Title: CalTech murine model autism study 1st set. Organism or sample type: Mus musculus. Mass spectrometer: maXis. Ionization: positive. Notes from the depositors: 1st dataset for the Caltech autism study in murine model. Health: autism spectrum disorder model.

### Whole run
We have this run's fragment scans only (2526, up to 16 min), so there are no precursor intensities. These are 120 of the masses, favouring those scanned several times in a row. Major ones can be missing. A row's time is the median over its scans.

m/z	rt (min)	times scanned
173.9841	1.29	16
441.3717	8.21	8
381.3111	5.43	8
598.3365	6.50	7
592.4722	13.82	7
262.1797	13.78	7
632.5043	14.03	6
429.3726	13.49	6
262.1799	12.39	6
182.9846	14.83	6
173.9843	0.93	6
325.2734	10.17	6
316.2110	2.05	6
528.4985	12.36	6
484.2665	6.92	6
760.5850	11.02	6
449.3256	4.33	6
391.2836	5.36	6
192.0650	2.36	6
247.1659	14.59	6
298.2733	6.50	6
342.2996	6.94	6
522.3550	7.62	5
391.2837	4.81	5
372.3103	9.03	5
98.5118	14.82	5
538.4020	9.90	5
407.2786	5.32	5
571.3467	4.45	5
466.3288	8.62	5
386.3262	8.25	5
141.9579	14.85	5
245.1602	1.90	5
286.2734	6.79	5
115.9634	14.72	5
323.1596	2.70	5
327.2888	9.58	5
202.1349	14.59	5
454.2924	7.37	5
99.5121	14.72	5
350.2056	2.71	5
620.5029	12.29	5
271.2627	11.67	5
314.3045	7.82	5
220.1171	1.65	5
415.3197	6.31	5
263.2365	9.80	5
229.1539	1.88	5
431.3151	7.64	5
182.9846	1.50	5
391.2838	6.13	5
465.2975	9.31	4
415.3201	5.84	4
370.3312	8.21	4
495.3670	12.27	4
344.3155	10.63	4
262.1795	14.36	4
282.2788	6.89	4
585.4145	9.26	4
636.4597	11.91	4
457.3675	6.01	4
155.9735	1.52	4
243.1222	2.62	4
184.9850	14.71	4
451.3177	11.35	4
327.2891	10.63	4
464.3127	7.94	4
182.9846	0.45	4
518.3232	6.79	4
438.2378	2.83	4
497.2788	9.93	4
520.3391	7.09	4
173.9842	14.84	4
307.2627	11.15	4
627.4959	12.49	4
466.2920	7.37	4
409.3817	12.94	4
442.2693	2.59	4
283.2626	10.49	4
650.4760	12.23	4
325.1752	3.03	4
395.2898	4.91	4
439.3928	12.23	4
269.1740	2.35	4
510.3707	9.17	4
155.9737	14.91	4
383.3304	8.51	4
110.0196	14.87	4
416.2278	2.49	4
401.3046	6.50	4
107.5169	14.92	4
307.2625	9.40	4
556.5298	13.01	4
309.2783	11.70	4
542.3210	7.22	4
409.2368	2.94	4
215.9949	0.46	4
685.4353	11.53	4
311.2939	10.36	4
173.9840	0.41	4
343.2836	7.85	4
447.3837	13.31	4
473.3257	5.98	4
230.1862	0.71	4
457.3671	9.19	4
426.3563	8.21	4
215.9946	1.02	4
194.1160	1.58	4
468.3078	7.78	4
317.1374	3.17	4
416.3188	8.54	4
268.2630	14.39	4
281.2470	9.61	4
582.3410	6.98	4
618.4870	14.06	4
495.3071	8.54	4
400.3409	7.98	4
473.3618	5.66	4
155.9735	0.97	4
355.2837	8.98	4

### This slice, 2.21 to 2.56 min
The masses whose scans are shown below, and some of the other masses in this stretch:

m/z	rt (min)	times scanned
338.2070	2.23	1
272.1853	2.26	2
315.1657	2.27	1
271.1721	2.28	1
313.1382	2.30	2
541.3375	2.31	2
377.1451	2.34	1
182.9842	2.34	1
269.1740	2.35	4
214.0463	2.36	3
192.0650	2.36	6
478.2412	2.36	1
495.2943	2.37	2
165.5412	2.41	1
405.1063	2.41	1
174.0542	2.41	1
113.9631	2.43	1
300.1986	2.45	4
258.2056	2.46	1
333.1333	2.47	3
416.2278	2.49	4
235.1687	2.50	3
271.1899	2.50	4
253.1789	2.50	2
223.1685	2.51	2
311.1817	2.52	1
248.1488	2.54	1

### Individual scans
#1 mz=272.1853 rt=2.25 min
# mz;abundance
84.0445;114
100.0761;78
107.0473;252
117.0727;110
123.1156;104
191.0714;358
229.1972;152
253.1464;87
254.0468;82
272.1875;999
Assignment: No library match. No formula scored well. Low-mass fragments fit 100.0761 C5H10NO+, 84.0445 C4H6NO+. Possible markers: 84.0445 (glutamate or glutamine fragment).

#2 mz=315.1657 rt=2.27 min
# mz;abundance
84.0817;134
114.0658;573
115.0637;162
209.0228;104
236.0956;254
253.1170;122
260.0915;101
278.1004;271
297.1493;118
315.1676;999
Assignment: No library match. No formula scored well. Low-mass fragments fit 114.0658 C4H8N3O+.

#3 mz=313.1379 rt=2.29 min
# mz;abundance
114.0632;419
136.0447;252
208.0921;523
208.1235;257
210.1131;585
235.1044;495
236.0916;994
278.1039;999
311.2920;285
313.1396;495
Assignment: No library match. No formula scored well.

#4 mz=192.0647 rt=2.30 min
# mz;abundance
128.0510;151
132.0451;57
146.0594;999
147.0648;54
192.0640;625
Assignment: Likely (2-oxo-2,3-dihydro-1H-indol-3-yl)acetic acid, O=C(O)CC1C(O)=Nc2ccccc21 (C10H9NO3, [M+H]+). This scan alone may not settle the call.
Possible structures for C10H9NO3 [M+H]+ (probability):
- 73% (2-oxo-2,3-dihydro-1H-indol-3-yl)acetic acid, O=C(O)CC1C(O)=Nc2ccccc21
- 3% 4-hydroxy-1,2-dihydroquinoline-2-carboxylic acid, O=C(O)C1C=C(O)c2ccccc2N1
- 24% none of these

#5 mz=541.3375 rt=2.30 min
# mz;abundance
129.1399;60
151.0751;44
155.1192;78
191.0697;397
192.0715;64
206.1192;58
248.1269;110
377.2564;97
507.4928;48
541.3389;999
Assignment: Ion C30H45N4O5+, likely [M+H]+ of C30H44N4O5; structure open. This scan alone may not settle the call.

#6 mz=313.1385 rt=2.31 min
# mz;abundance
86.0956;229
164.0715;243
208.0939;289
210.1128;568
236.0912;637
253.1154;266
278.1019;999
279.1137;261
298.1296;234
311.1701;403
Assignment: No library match. Candidate ion formulas, none certain: C14H21N2O6+ 0.16. Mass differences fit H2O + NH3 to 278.1019. Low-mass fragments fit 86.0956 C5H12N+. Possible markers: 86.0956 (leucine or isoleucine immonium).

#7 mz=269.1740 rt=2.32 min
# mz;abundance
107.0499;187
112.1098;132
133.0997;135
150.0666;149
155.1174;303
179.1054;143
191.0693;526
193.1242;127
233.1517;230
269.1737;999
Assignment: The ion is C15H25O4+. This scan alone may not settle the call.

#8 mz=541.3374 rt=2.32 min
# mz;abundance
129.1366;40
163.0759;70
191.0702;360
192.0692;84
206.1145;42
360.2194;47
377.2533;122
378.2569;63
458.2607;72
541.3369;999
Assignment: Ion C30H45N4O5+, likely [M+H]+ of C30H44N4O5; structure open. This scan alone may not settle the call.

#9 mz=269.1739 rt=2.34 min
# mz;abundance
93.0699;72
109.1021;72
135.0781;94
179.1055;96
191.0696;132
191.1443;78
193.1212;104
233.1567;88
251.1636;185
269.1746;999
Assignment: The ion is C15H25O4+. This scan alone may not settle the call.

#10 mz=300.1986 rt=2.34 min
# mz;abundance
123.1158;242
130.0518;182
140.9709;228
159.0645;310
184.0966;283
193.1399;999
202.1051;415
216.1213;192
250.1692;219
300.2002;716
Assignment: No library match. No formula scored well. Low-mass fragments fit 123.1158 C9H15+.

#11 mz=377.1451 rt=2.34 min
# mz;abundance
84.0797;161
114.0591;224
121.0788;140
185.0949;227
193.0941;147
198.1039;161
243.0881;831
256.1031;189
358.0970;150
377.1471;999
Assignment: Tentatively Riboflavin, Cc1cc2nc3c(=O)[nH]c(=O)nc-3n(CC(O)C(O)C(O)CO)c2cc1C (C17H20N4O6, [M+H]+).
Possible structures for C17H20N4O6 [M+H]+ (probability):
- 58% Riboflavin, Cc1cc2nc3c(=O)[nH]c(=O)nc-3n(CC(O)C(O)C(O)CO)c2cc1C
- 5% Cc1ccc2c(nc3c(=O)[nH]c(=O)nc-3n2CC(O)C(O)C(O)CO)c1C
- 37% none of these

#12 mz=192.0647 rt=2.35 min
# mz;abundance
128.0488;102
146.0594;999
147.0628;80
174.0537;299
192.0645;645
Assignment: The ion is C10H10NO3+.

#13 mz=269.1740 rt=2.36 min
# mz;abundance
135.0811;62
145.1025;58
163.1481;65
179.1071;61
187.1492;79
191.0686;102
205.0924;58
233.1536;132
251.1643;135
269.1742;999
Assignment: The ion is C15H25O4+.

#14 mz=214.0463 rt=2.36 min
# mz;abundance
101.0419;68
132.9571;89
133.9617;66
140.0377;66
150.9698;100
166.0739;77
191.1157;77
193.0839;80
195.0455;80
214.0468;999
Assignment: Comes out with scan 4, and the two masses fit one molecule, C10H9NO3, as [M+H]+ there and [M+Na]+ here. So this ion is probably C10H9NNaO3+.

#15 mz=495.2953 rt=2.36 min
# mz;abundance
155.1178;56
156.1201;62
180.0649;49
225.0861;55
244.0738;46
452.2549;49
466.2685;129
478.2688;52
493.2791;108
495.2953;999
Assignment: The ion is C28H39N4O4+. This scan alone may not settle the call.

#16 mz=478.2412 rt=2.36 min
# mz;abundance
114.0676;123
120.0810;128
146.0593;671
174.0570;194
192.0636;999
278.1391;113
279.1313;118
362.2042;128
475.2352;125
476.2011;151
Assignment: Best ion formula, uncertain: C25H36NO8+. This scan alone may not settle the call.

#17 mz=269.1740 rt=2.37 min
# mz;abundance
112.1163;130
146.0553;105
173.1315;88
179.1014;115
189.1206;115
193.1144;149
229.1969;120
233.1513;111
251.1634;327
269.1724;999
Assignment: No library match. No formula scored well. Mass differences fit H2O to 251.1634.

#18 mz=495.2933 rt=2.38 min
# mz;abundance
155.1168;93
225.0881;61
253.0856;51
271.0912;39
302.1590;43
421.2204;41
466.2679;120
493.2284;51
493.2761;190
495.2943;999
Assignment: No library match. Candidate ion formulas, none certain: C26H40N4NaO4+ 0.15.

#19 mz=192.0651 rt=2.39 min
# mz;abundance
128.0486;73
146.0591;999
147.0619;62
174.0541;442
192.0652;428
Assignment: The ion is C10H10NO3+.

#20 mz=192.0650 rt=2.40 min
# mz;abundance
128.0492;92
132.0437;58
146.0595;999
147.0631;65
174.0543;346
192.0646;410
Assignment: Assigned ions: 174.0543 C10H8NO2+, 146.0595 C9H8NO+. The ion is C10H10NO3+.

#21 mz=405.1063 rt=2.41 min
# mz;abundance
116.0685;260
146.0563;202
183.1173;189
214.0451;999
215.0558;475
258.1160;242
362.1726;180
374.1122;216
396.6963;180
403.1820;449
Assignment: Appears at about the same time as scan 4, and the two masses fit one molecule, C10H9NO3, as [M+H]+ there and [2M+Na]+ here. The ion is then C20H18N2NaO6+.

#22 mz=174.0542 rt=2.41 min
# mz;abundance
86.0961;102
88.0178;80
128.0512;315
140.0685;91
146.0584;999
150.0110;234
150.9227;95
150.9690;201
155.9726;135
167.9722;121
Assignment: Appears at about the same time as scan 4, and together they fit one molecule, C10H9NO3, as [M+H]+ there and [M+H-H2O]+ here. The ion is then C10H8NO2+.

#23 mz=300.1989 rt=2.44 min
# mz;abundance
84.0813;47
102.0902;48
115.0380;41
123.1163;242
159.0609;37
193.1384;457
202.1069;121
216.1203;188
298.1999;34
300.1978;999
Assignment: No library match. No formula scored well. Low-mass fragments fit 123.1163 C9H15+, 84.0813 C5H10N+.

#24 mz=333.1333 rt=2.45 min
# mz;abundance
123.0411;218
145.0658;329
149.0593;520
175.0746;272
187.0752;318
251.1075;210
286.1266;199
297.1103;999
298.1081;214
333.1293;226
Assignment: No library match. No formula scored well. Mass differences fit C6H10O4 to 187.0752.

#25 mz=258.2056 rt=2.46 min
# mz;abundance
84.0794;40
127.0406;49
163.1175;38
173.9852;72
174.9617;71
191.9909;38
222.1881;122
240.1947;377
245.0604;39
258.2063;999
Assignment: Best ion formula, uncertain: C14H28NO3+.

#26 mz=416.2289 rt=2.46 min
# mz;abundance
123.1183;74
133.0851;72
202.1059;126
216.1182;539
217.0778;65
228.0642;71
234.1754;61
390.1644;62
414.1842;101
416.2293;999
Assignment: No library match. No formula scored well.

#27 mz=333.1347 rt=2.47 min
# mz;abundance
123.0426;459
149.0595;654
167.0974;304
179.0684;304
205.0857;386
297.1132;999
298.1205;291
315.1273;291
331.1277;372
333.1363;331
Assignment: Likely NC1CCN(c2nc3c(cc2F)c(=O)c(C(=O)O)cn3C2CC2)C1 (C16H17FN4O3, [M+H]+).
Possible structures for C16H17FN4O3 [M+H]+ (probability):
- 79% NC1CCN(c2nc3c(cc2F)c(=O)c(C(=O)O)cn3C2CC2)C1
- 21% none of these

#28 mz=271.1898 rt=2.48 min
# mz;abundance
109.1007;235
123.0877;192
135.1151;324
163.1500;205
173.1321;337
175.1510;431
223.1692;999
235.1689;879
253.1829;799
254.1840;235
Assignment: Assigned product ions: 235.1689 C15H23O2+, 223.1692 C14H23O2+, 173.1321 C13H17+. The ion is C15H27O4+.

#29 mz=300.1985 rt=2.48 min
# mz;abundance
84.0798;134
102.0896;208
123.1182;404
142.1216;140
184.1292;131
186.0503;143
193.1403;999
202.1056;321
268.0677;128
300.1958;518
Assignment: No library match. No formula scored well. Low-mass fragments fit 84.0798 C5H10N+.

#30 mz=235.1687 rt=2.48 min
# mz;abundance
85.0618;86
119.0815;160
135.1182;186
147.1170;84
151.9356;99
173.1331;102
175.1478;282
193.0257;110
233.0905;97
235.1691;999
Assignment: The ion is C15H23O2+.

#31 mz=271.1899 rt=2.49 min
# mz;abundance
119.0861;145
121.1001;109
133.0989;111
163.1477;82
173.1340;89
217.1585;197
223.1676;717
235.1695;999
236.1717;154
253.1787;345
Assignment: Ion C15H27O4+, likely [M+H]+ of C15H26O4; structure open.

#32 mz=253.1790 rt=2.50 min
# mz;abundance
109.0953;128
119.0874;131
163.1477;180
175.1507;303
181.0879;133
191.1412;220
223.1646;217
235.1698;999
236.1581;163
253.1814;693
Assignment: Comes out with scan 31, and the two masses fit one molecule, C15H26O4, as [M+H]+ there and [M+H-H2O]+ here. From this scan alone: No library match. No formula scored well. Low-mass fragments fit 163.1477 C12H19+.

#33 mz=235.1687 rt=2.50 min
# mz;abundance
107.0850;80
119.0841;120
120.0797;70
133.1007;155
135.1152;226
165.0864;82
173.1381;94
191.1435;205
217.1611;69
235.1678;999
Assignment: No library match. No formula scored well. Low-mass fragments fit 133.1007 C10H13+, 107.0850 C8H11+.

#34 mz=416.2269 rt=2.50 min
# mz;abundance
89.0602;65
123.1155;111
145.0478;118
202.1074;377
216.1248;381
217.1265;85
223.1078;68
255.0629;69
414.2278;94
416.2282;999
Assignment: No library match. No formula scored well. Low-mass fragments fit 89.0602 C4H9O2+. Possible markers: 89.0602 (polyethylene glycol unit).

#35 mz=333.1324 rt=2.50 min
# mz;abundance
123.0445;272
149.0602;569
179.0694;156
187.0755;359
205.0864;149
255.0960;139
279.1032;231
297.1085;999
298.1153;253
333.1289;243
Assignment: Best ion formula, uncertain: C18H21O6+.

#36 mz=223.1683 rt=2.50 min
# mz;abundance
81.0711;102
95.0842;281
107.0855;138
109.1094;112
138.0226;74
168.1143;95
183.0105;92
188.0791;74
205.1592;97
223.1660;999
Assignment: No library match. No formula scored well. Low-mass fragments fit 107.0855 C8H11+.

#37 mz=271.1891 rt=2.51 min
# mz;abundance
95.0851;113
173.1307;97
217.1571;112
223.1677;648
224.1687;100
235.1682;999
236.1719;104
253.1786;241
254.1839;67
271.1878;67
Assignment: Ion C15H27O4+, likely [M+H]+ of C15H26O4; structure open.

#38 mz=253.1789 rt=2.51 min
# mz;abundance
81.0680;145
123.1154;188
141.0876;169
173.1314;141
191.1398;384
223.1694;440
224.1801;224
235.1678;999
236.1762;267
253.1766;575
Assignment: Appears at about the same time as scan 31, and the two masses fit one molecule, C15H26O4, as [M+H]+ there and [M+H-H2O]+ here. Without that clue: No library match. No formula scored well. Mass differences fit H2O to 235.1678, CH2O to 223.1694.

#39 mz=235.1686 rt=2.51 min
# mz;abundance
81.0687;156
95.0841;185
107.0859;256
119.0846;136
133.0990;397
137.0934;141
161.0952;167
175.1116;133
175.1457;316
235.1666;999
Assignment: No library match. No formula scored well. Low-mass fragments fit 119.0846 C9H11+, 107.0859 C8H11+.

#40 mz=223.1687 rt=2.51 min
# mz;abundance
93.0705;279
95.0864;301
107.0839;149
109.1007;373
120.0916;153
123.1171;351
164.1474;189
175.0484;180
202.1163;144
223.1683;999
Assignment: Fragments: 123.1171 C9H15+, 109.1007 C8H13+. The ion is C14H23O2+.

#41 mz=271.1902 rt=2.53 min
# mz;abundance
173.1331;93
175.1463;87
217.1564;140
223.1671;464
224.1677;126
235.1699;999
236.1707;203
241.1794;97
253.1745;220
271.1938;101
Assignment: The ion is C15H27O4+. Another ion of the same compound would help confirm this.

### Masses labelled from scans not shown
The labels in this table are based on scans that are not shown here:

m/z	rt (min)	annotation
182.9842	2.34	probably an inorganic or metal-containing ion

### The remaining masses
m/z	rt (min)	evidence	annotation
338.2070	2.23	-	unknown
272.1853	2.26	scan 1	unknown
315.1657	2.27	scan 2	unknown
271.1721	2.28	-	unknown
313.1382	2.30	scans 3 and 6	unknown
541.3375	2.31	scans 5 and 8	probably C30H44N4O5 [M+H]+
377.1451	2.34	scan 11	tentatively Riboflavin, C17H20N4O6 [M+H]+
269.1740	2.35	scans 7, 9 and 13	probably C15H25O4+
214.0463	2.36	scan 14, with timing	probably [M+Na]+ of the molecule that gives 192.0650 (likely (2-oxo-2,3-dihydro-1H-indol-3-yl)acetic acid)
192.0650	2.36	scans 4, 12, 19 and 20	likely (2-oxo-2,3-dihydro-1H-indol-3-yl)acetic acid, C10H9NO3 [M+H]+
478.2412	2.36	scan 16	tentatively C25H36NO8+
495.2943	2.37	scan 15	probably C28H39N4O4+
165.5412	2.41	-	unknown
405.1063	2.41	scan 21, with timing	probably [2M+Na]+ of the molecule that gives 192.0650 (likely (2-oxo-2,3-dihydro-1H-indol-3-yl)acetic acid)
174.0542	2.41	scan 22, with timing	probably [M+H-H2O]+ of the molecule that gives 192.0650 (likely (2-oxo-2,3-dihydro-1H-indol-3-yl)acetic acid)
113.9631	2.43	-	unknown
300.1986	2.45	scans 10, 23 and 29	unknown
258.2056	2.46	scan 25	tentatively C14H28NO3+
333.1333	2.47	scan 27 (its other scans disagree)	likely NC1CCN(c2nc3c(cc2F)c(=O)c(C(=O)O)cn3C2CC2)C1, C16H17FN4O3 [M+H]+
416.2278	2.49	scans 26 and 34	unknown
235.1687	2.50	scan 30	probably C15H23O2+
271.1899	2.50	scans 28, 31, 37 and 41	probably C15H26O4 [M+H]+
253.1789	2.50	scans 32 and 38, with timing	probably [M+H-H2O]+ of the molecule that gives 271.1899 (C15H26O4)
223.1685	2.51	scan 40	probably C14H23O2+
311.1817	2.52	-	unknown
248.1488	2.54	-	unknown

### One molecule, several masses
- At 2.36 min, 4 masses probably come from one molecule, likely (2-oxo-2,3-dihydro-1H-indol-3-yl)acetic acid (C10H9NO3): 192.0650 [M+H]+, 214.0463 [M+Na]+, 174.0542 [M+H-H2O]+ and 405.1063 [2M+Na]+.
- At 2.50 min, 2 masses probably come from one molecule, C15H26O4: 271.1899 [M+H]+ and 253.1789 [M+H-H2O]+.